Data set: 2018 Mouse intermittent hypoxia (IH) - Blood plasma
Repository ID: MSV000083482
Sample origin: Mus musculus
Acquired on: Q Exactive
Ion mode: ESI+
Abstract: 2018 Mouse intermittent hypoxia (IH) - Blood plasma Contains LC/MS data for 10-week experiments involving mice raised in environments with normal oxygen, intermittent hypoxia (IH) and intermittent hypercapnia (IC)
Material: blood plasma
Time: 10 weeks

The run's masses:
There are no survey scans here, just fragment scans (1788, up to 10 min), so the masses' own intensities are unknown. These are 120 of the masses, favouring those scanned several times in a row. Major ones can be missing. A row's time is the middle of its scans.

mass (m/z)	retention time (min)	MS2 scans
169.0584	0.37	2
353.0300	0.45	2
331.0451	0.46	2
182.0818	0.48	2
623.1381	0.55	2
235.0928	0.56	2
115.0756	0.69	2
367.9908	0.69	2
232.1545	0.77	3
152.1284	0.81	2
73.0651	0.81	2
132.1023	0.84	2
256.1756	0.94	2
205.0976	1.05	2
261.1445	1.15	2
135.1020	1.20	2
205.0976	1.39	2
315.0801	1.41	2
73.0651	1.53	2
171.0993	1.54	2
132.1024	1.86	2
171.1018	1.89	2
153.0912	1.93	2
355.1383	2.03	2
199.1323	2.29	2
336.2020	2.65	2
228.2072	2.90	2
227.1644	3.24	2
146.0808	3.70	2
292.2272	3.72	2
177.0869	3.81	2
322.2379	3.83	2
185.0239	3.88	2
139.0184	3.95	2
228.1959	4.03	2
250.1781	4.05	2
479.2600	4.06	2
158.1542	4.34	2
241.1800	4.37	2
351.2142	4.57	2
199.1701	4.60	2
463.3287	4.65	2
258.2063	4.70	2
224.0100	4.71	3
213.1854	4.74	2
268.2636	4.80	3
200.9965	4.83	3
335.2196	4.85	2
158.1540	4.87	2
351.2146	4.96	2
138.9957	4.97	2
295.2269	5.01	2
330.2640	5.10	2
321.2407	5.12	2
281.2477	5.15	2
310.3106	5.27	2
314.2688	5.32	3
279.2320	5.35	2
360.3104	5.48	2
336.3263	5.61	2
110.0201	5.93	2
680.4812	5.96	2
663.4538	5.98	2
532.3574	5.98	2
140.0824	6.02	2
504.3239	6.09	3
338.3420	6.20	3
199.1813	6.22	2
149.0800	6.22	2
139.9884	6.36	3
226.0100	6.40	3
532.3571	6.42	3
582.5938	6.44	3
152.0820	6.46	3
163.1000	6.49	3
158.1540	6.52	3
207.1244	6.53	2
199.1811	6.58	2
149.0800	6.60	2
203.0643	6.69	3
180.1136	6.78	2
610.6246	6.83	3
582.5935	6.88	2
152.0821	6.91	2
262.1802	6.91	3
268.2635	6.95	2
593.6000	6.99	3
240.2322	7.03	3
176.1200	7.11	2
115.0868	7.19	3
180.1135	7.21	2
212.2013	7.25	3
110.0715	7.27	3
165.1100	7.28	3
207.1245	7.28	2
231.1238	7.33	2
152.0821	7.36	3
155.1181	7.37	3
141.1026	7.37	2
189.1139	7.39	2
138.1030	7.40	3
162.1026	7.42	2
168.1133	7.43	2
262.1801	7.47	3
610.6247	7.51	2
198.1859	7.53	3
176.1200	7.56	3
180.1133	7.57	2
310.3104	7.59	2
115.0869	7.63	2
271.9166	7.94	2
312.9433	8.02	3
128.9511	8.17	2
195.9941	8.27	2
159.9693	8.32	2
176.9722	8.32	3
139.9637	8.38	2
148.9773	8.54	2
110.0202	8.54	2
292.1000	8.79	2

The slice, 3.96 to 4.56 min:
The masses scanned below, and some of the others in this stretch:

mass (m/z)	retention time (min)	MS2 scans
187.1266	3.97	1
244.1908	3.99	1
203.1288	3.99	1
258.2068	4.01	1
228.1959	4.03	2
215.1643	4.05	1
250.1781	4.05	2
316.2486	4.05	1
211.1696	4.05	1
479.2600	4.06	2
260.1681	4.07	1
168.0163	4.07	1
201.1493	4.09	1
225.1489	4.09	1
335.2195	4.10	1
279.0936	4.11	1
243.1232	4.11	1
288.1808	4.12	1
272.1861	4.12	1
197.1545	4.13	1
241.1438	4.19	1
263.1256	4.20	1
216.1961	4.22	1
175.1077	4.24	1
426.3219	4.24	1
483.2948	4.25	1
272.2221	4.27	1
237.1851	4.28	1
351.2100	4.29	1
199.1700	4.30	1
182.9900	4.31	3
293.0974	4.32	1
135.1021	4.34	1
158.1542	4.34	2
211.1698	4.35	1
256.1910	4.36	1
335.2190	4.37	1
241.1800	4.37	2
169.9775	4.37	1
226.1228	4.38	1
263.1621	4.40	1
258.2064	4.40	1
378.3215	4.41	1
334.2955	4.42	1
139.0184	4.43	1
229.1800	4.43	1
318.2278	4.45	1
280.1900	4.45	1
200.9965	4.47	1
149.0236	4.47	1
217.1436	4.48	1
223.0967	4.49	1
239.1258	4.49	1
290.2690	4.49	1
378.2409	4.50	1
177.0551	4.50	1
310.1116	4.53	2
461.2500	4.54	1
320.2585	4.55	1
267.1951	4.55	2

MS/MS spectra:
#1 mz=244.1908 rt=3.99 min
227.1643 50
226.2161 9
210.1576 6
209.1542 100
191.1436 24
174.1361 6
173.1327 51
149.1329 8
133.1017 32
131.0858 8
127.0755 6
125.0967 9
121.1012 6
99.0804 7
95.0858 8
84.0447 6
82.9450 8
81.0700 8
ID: Ion C13H26NO3+, likely [M+NH4]+ of C13H22O3; structure open.
Annotated peaks:
- 81.0700 = C6H9+
- 95.0858 = C7H11+
- 99.0804 = C6H11O+
- 121.1012 = C9H13+
- 125.0967 = C8H13O+
- 127.0755 = C7H11O2+
- 131.0858 = C10H11+
- 133.1017 = C10H13+
- 149.1329 = C11H17+
- 173.1327 = C13H17+
- 191.1436 = C13H19O+ (2 H2O + NH3 lost)
- 209.1542 = C13H21O2+ (H2O + NH3 lost)
- 227.1643 = C13H23O3+ (NH3 lost)
Chance of each structure for C13H22O3 [M+NH4]+:
- tridecane-2,7,12-trione, CC(=O)CCCCC(=O)CCCCC(C)=O 0.28
- not listed 0.72

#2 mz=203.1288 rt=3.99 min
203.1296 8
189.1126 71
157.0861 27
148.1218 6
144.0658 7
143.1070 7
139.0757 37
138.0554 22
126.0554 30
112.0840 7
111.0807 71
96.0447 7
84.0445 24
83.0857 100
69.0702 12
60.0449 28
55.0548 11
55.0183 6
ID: Ion C10H19O4+, likely [M+H]+ of C10H18O4; structure open.
Annotated peaks:
- 55.0183 = C3H3O+
- 55.0548 = C4H7+
- 69.0702 = C5H9+
- 83.0857 = C6H11+
- 111.0807 = C7H11O+ (C3H8O3 lost)
- 139.0757 = C8H11O2+
- 143.1070 = C8H15O2+ (C2H4O2 lost)
- 157.0861 = C8H13O3+ (C2H6O lost)
- 189.1126 = C9H17O4+ (CH2 lost)
- 203.1296 = C10H19O4+ (precursor)
Chance of each structure for C10H18O4 [M+H]+:
- Dimethyl suberate, COC(=O)CCCCCCC(=O)OC 0.07
- Sebacic acid, O=C(O)CCCCCCCCC(=O)O 0.03
- not listed 0.90

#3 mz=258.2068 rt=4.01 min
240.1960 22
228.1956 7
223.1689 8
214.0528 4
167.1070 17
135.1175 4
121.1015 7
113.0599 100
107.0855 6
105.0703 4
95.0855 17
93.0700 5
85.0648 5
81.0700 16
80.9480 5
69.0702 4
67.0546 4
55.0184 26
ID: Ion formula C14H28NO3+; adduct and structure open.
Annotated peaks:
- 55.0184 = C3H3O+
- 67.0546 = C5H7+
- 69.0702 = C5H9+
- 81.0700 = C6H9+
- 85.0648 = C5H9O+
- 93.0700 = C7H9+
- 95.0855 = C7H11+
- 107.0855 = C8H11+
- 113.0599 = C6H9O2+
- 121.1015 = C9H13+
- 135.1175 = C10H15+
- 223.1689 = C14H23O2+ (H2O + NH3 lost)
- 228.1956 = C13H26NO2+ (CH2O lost)
- 240.1960 = C14H26NO2+ (H2O lost)

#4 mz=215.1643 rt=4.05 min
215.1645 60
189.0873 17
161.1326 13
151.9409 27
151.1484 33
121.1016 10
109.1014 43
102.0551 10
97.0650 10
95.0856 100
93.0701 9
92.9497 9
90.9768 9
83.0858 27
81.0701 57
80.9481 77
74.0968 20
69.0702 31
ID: Ion C12H23O3+, likely [M+H]+ of C12H22O3; structure open.
Annotated peaks:
- 69.0702 = C5H9+
- 81.0701 = C6H9+
- 83.0858 = C6H11+
- 93.0701 = C7H9+
- 95.0856 = C7H11+
- 97.0650 = C6H9O+
- 109.1014 = C8H13+
- 121.1016 = C9H13+
- 151.1484 = C11H19+ (CH2O2 + H2O lost)
- 161.1326 = C12H17+ (3 H2O lost)
- 215.1645 = C12H23O3+ (precursor)
Chance of each structure for C12H22O3 [M+H]+:
- 11-Oxododecanoic acid, CC(=O)CCCCCCCCCC(=O)O 0.10
- not listed 0.90

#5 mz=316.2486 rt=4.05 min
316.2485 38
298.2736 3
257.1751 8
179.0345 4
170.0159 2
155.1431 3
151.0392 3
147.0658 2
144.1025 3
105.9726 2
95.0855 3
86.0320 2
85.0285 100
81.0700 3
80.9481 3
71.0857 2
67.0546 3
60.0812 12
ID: Lipid CAR 10:0 (C17H33NO4, [M+H]+), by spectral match. Compound class: acylcarnitine.
Annotated peaks:
- 60.0812 = C3H10N+
- 71.0857 = C5H11+
- 81.0700 = C6H9+
- 85.0285 = C4H5O2+
- 95.0855 = C7H11+
- 144.1025 = C7H14NO2+
- 155.1431 = C10H19O+
- 257.1751 = C14H25O4+ (C3H9N lost)
- 316.2485 = C17H34NO4+ (precursor)

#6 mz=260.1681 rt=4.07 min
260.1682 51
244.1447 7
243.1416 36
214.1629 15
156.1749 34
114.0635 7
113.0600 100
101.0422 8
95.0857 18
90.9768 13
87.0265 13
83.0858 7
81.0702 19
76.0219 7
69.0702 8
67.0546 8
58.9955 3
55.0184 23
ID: Ion C13H26NO2S+, likely [M+H]+ of C13H25NO2S; structure open. Likely class: Carboxylic acids and derivatives.
Annotated peaks:
- 55.0184 = C3H3O+
- 67.0546 = C5H7+
- 69.0702 = C5H9+
- 76.0219 = C2H6NS+
- 81.0702 = C6H9+
- 83.0858 = C6H11+
- 87.0265 = C4H7S+
- 95.0857 = C7H11+
- 101.0422 = C5H9S+
- 113.0600 = C6H9O2+
- 156.1749 = C10H22N+
- 214.1629 = C12H24NS+ (CH2O2 lost)
- 243.1416 = C13H23O2S+ (NH3 lost)
- 260.1682 = C13H26NO2S+ (precursor)
Chance of each structure for C13H25NO2S [M+H]+:
- 2-nonyl-1,3-thiazolidine-4-carboxylic acid, CCCCCCCCCC1NC(C(=O)O)CS1 0.43
- not listed 0.57

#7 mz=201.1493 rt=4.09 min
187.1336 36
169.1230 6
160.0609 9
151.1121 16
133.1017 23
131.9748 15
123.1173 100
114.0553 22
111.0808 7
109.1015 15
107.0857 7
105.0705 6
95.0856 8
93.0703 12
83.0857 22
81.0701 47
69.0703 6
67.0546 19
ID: Ion C11H21O3+, likely [M+H]+ of C11H20O3; structure open.
Annotated peaks:
- 67.0546 = C5H7+
- 69.0703 = C5H9+
- 81.0701 = C6H9+
- 83.0857 = C6H11+
- 93.0703 = C7H9+
- 95.0856 = C7H11+
- 105.0705 = C8H9+
- 107.0857 = C8H11+
- 109.1015 = C8H13+ (C3H8O3 lost)
- 111.0808 = C7H11O+ (C4H10O2 lost)
- 123.1173 = C9H15+ (C2H6O3 lost)
- 133.1017 = C10H13+
- 151.1121 = C10H15O+
- 169.1230 = C10H17O2+ (CH4O lost)
- 187.1336 = C10H19O3+ (CH2 lost)
Chance of each structure for C11H20O3 [M+H]+:
- Methyl 9-oxodecanoate, COC(=O)CCCCCCCC(C)=O 0.43
- methyl (2S,4S,6R)-2,4,6-trimethyl-7-oxoheptanoate, COC(=O)C(C)CC(C)CC(C)C=O 0.05
- not listed 0.52

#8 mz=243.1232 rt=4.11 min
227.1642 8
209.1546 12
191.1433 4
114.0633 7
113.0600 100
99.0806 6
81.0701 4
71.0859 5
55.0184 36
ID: Ion C12H19O5+, likely [M+H]+ of C12H18O5; structure open.
Annotated peaks:
- 55.0184 = C3H3O+
- 71.0859 = C5H11+
- 99.0806 = C6H11O+
- 113.0600 = C6H9O2+
Chance of each structure for C12H18O5 [M+H]+:
- 1-(2-prop-2-enoyloxypropoxy)propan-2-yl prop-2-enoate, C=CC(=O)OC(C)COCC(C)OC(=O)C=C 0.07
- 1-(1-prop-2-enoyloxypropoxy)propan-2-yl prop-2-enoate, C=CC(=O)OC(C)COC(CC)OC(=O)C=C 0.06
- not listed 0.87

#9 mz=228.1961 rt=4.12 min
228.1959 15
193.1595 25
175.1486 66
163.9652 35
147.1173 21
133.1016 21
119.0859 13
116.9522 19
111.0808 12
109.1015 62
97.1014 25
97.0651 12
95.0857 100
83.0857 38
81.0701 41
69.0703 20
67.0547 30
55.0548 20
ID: Ion formula C13H26NO2+; adduct and structure open.
Annotated peaks:
- 55.0548 = C4H7+
- 67.0547 = C5H7+
- 69.0703 = C5H9+
- 81.0701 = C6H9+
- 83.0857 = C6H11+
- 95.0857 = C7H11+
- 97.0651 = C6H9O+
- 97.1014 = C7H13+
- 109.1015 = C8H13+
- 111.0808 = C7H11O+
- 119.0859 = C9H11+
- 133.1016 = C10H13+
- 147.1173 = C11H15+
- 175.1486 = C13H19+ (2 H2O + NH3 lost)
- 193.1595 = C13H21O+ (H2O + NH3 lost)
- 228.1959 = C13H26NO2+ (precursor)

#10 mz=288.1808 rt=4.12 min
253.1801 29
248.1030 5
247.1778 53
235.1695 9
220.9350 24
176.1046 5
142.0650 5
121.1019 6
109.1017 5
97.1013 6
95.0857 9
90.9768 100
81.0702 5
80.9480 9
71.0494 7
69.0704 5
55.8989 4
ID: By mass alone: 121.1019 C9H13+, 109.1017 C8H13+, 97.1013 C7H13+, 95.0857 C7H11+, 71.0494 C4H7O+. No formula scored well. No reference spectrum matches.

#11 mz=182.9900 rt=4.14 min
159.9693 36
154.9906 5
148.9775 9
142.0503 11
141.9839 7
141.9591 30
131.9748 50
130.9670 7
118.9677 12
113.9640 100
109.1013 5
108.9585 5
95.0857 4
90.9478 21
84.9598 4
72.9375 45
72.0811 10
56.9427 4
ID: Reads as inorganic or metal-containing ion.

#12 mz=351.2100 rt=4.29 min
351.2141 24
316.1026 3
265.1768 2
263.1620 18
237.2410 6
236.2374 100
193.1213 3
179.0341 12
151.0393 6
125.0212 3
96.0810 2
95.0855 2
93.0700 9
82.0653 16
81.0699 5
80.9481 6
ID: By mass alone: 93.0700 C7H9+, 82.0653 C5H8N+. Candidate ion formulas, none certain: C19H31N2O2S+ 0.23. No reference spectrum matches.

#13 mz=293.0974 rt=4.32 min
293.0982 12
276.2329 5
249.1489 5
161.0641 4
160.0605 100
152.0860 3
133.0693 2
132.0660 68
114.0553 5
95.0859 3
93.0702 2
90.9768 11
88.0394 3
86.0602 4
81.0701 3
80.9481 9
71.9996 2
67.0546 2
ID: Tentatively EDTA, O=C(O)CN(CCN(CC(=O)O)CC(=O)O)CC(=O)O (C10H16N2O8, [M+H]+). Likely class: Carboxylic acids and derivatives.
Annotated peaks:
- 114.0553 = C5H8NO2+
- 132.0660 = C5H10NO3+
- 160.0605 = C6H10NO4+
- 293.0982 = C10H17N2O8+ (precursor)
Chance of each structure for C10H16N2O8 [M+H]+:
- EDTA, O=C(O)CN(CCN(CC(=O)O)CC(=O)O)CC(=O)O 0.67
- not listed 0.33

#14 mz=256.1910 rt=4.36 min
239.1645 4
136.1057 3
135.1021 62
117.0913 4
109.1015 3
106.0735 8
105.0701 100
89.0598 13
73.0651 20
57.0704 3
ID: Ion formula C14H26NO3+; adduct and structure open. Likely class: Benzene and substituted derivatives.
Annotated peaks:
- 73.0651 = C4H9O+
- 105.0701 = C8H9+
- 135.1021 = C6H15O3+

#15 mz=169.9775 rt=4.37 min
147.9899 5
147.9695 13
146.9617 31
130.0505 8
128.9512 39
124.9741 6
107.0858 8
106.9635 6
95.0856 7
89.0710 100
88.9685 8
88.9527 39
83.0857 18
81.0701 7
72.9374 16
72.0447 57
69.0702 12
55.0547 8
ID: Reads as inorganic or metal-containing ion. A better scan would help confirm this.

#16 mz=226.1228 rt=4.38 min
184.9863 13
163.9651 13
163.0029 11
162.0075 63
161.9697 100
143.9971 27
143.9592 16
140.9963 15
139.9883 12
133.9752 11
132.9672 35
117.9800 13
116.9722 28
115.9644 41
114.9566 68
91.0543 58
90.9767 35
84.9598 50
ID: Ion formula C15H16NO+; adduct and structure open. Much of the strong signal is not assigned to this ion.

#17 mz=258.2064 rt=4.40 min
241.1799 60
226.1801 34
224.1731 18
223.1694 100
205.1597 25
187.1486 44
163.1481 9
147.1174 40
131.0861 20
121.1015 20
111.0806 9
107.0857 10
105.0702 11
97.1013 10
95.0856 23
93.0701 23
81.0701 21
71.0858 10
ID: Ion formula C14H28NO3+; adduct and structure open.
Annotated peaks:
- 71.0858 = C5H11+
- 81.0701 = C6H9+
- 93.0701 = C7H9+
- 95.0856 = C7H11+
- 97.1013 = C7H13+
- 105.0702 = C8H9+
- 107.0857 = C8H11+
- 111.0806 = C7H11O+
- 121.1015 = C9H13+
- 131.0861 = C10H11+
- 147.1174 = C11H15+
- 163.1481 = C12H19+
- 187.1486 = C14H19+
- 205.1597 = C14H21O+ (2 H2O + NH3 lost)
- 223.1694 = C14H23O2+ (H2O + NH3 lost)
- 226.1801 = C13H24NO2+ (CH4O lost)
- 241.1799 = C14H25O3+ (NH3 lost)

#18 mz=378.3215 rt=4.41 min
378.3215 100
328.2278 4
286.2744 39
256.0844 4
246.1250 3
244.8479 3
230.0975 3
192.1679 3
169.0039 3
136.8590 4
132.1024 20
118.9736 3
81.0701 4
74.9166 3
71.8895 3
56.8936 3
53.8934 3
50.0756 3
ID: Ion formula C20H44NO5+; adduct and structure open. A better scan would help confirm this.
Annotated peaks:
- 81.0701 = C6H9+
- 132.1024 = C6H14NO2+
- 286.2744 = C17H36NO2+ (C3H8O3 lost)
- 378.3215 = C20H44NO5+ (precursor)
Chance of each structure for C20H44NO5 [M]+:
- CCCCCCCCCCCC[N+](CCO)(CC(O)CO)CC(O)CO (in silico) 0.18
- not listed 0.82

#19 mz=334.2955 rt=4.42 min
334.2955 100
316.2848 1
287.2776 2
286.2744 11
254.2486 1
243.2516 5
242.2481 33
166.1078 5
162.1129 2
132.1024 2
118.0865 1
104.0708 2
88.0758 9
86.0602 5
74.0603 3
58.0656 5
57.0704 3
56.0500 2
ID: Ion formula C18H40NO4+; adduct and structure open.
Annotated peaks:
- 56.0500 = C3H6N+
- 57.0704 = C4H9+
- 58.0656 = C3H8N+
- 74.0603 = C3H8NO+
- 86.0602 = C4H8NO+
- 88.0758 = C4H10NO+
- 104.0708 = C4H10NO2+
- 132.1024 = C6H14NO2+
- 162.1129 = C7H16NO3+
- 166.1078 = C6H16NO4+
- 242.2481 = C15H32NO+ (C3H8O3 lost)
- 286.2744 = C17H36NO2+ (CH4O2 lost)
- 316.2848 = C18H38NO3+ (H2O lost)
- 334.2955 = C18H40NO4+ (precursor)

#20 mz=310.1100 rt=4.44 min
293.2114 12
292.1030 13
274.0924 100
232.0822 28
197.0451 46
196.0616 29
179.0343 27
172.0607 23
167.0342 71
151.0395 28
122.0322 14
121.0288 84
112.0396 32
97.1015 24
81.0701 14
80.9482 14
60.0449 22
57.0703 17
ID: By mass alone: 112.0396 C5H6NO2+, 97.1015 C7H13+, 81.0701 C6H9+, 60.0449 C2H6NO+, 57.0703 C4H9+. No formula scored well. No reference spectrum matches.

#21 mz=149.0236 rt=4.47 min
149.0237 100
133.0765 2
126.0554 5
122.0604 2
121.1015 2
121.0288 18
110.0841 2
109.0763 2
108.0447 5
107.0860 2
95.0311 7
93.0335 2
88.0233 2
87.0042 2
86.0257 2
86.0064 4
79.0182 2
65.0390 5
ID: Ion formula C8H5O3+; adduct and structure open. Possibly formed in the source.

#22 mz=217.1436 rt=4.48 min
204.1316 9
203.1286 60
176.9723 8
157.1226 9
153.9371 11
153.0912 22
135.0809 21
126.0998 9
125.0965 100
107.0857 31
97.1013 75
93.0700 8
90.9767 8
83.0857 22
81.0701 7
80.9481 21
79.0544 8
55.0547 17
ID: Tentatively Dimethyl azelate, COC(=O)CCCCCCCC(=O)OC (C11H20O4, [M+H]+). Likely class: Fatty Acyls.
Annotated peaks:
- 55.0547 = C4H7+
- 79.0544 = C6H7+
- 81.0701 = C6H9+
- 83.0857 = C6H11+
- 93.0700 = C7H9+
- 97.1013 = C7H13+
- 107.0857 = C8H11+
- 125.0965 = C8H13O+ (C3H8O3 lost)
- 135.0809 = C9H11O+
- 153.0912 = C9H13O2+
- 157.1226 = C9H17O2+ (C2H4O2 lost)
- 203.1286 = C10H19O4+ (CH2 lost)
Chance of each structure for C11H20O4 [M+H]+:
- Dimethyl azelate, COC(=O)CCCCCCCC(=O)OC 0.69
- 10-Methoxy-10-oxodecanoic acid, COC(=O)CCCCCCCCC(=O)O 0.04
- not listed 0.27

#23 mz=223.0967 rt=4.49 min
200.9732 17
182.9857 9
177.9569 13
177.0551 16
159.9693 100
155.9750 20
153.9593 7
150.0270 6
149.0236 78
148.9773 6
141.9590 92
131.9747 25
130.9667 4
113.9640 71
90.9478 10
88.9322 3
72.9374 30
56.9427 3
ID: C12H14O4, seen as [M+H]+; assigned to Diethyl phthalate, CCOC(=O)c1ccccc1C(=O)OCC. Much of the strong signal is not assigned to this ion.

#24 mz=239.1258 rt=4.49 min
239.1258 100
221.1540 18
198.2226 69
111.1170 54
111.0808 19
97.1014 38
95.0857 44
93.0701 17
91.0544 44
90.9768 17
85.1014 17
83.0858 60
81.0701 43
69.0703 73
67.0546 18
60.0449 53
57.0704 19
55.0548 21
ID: Comes out with scan 22, and the two masses fit one molecule, C11H20O4, as [M+H]+ there and [M+Na]+ here. The ion is then C11H20NaO4+.
Annotated peaks:
- 55.0548 = C4H7+
- 57.0704 = C4H9+
- 67.0546 = C5H7+
- 69.0703 = C5H9+
- 81.0701 = C6H9+
- 83.0858 = C6H11+
- 85.1014 = C6H13+
- 91.0544 = C7H7+
- 93.0701 = C7H9+
- 95.0857 = C7H11+
- 97.1014 = C7H13+
- 111.0808 = C7H11O+
- 111.1170 = C8H15+
- 239.1258 = C11H20NaO4+ (precursor)

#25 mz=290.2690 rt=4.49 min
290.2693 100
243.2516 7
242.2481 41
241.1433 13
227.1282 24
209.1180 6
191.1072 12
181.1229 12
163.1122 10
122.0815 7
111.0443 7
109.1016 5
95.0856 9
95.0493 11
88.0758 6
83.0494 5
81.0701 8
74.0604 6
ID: Tentative composition C16H36NO3+.
Annotated peaks:
- 74.0604 = C3H8NO+
- 81.0701 = C6H9+
- 83.0494 = C5H7O+
- 88.0758 = C4H10NO+
- 95.0493 = C6H7O+
- 95.0856 = C7H11+
- 109.1016 = C8H13+
- 122.0815 = C4H12NO3+
- 242.2481 = C15H32NO+ (CH4O2 lost)
- 290.2693 = C16H36NO3+ (precursor)

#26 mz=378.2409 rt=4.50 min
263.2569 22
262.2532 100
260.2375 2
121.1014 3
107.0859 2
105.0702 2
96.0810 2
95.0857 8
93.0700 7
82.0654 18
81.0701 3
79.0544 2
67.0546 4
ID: Ion formula C18H37NO5P+; adduct and structure open. Much of the strong signal is not assigned to this ion.

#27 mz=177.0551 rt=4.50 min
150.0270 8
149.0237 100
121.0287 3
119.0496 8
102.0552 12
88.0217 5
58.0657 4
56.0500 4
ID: Ion formula C10H9O3+; adduct and structure open. Possibly formed in the source.
Annotated peaks:
- 119.0496 = C8H7O+ (C2H2O2 lost)
- 149.0237 = C8H5O3+ (C2H4 lost)

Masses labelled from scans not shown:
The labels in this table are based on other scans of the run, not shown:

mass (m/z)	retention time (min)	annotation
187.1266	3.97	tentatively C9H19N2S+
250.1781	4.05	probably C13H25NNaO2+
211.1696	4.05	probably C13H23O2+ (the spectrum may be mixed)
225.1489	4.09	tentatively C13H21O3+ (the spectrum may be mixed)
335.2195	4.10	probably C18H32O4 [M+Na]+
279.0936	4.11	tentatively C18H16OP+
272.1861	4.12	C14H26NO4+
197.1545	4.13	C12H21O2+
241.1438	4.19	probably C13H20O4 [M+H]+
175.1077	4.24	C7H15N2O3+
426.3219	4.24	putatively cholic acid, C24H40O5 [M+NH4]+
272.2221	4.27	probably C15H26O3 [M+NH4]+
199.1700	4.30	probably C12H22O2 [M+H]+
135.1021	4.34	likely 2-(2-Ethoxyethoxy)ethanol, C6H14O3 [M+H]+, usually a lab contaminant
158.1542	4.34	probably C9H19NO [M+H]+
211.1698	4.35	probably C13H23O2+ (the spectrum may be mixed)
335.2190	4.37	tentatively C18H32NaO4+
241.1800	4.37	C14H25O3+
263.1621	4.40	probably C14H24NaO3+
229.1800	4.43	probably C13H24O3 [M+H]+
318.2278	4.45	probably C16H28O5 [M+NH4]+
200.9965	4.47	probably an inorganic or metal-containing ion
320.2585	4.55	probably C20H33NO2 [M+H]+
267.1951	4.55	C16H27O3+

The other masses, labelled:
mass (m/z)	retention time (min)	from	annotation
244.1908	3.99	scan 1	probably C13H22O3 [M+NH4]+
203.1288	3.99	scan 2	probably C10H18O4 [M+H]+
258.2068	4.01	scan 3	C14H28NO3+
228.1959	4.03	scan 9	C13H26NO2+
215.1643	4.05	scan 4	probably C12H22O3 [M+H]+
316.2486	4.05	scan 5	putatively CAR 10:0, C17H33NO4 [M+H]+
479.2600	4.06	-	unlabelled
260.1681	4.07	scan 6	probably C13H25NO2S [M+H]+
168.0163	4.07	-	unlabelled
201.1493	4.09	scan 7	probably C11H20O3 [M+H]+
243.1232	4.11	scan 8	probably C12H18O5 [M+H]+
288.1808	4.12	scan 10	unlabelled
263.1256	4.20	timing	probably [M+Na]+ of the molecule that gives 241.1438 (C13H20O4)
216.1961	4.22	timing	probably [M+NH4]+ of the molecule that gives 199.1700 (C12H22O2)
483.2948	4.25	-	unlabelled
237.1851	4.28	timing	probably [M+H-H2O]+ of the molecule that gives 272.2221 (C15H26O3)
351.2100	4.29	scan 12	unlabelled
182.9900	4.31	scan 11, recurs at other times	probably an inorganic or metal-containing ion (perhaps background, or a peak's tail)
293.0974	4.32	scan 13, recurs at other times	tentatively EDTA, C10H16N2O8 [M+H]+, usually a lab contaminant (perhaps background, or a peak's tail)
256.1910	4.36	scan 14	C14H26NO3+
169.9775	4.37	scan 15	probably an inorganic or metal-containing ion
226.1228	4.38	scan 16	probably C15H16NO+ (the spectrum may be mixed)
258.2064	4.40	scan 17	C14H28NO3+
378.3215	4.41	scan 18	probably C20H44NO5+
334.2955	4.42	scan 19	C18H40NO4+
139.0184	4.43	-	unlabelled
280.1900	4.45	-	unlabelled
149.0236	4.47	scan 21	probably C8H5O3+
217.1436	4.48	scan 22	tentatively Dimethyl azelate, C11H20O4 [M+H]+
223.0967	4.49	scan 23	likely Diethyl phthalate, C12H14O4 [M+H]+ (the spectrum may be mixed), usually a lab contaminant
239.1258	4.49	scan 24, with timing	probably [M+Na]+ of the molecule that gives 217.1436 (tentatively Dimethyl azelate)
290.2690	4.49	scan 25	tentatively C16H36NO3+
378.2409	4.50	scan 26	probably C18H37NO5P+ (the spectrum may be mixed)
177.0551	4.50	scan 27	C10H9O3+
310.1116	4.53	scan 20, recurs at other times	unlabelled (perhaps background, or a peak's tail)
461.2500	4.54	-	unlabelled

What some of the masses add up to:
- At 4.19 min, 2 masses probably come from one molecule, C13H20O4: 241.1438 [M+H]+ and 263.1256 [M+Na]+.
- At 4.27 min, 2 masses probably come from one molecule, C15H26O3: 272.2221 [M+NH4]+ and 237.1851 [M+H-H2O]+.
- At 4.30 min, 2 masses probably come from one molecule, C12H22O2: 199.1700 [M+H]+ and 216.1961 [M+NH4]+.
- At 4.48 min, 2 masses probably come from one molecule, tentatively Dimethyl azelate (C11H20O4): 217.1436 [M+H]+ and 239.1258 [M+Na]+.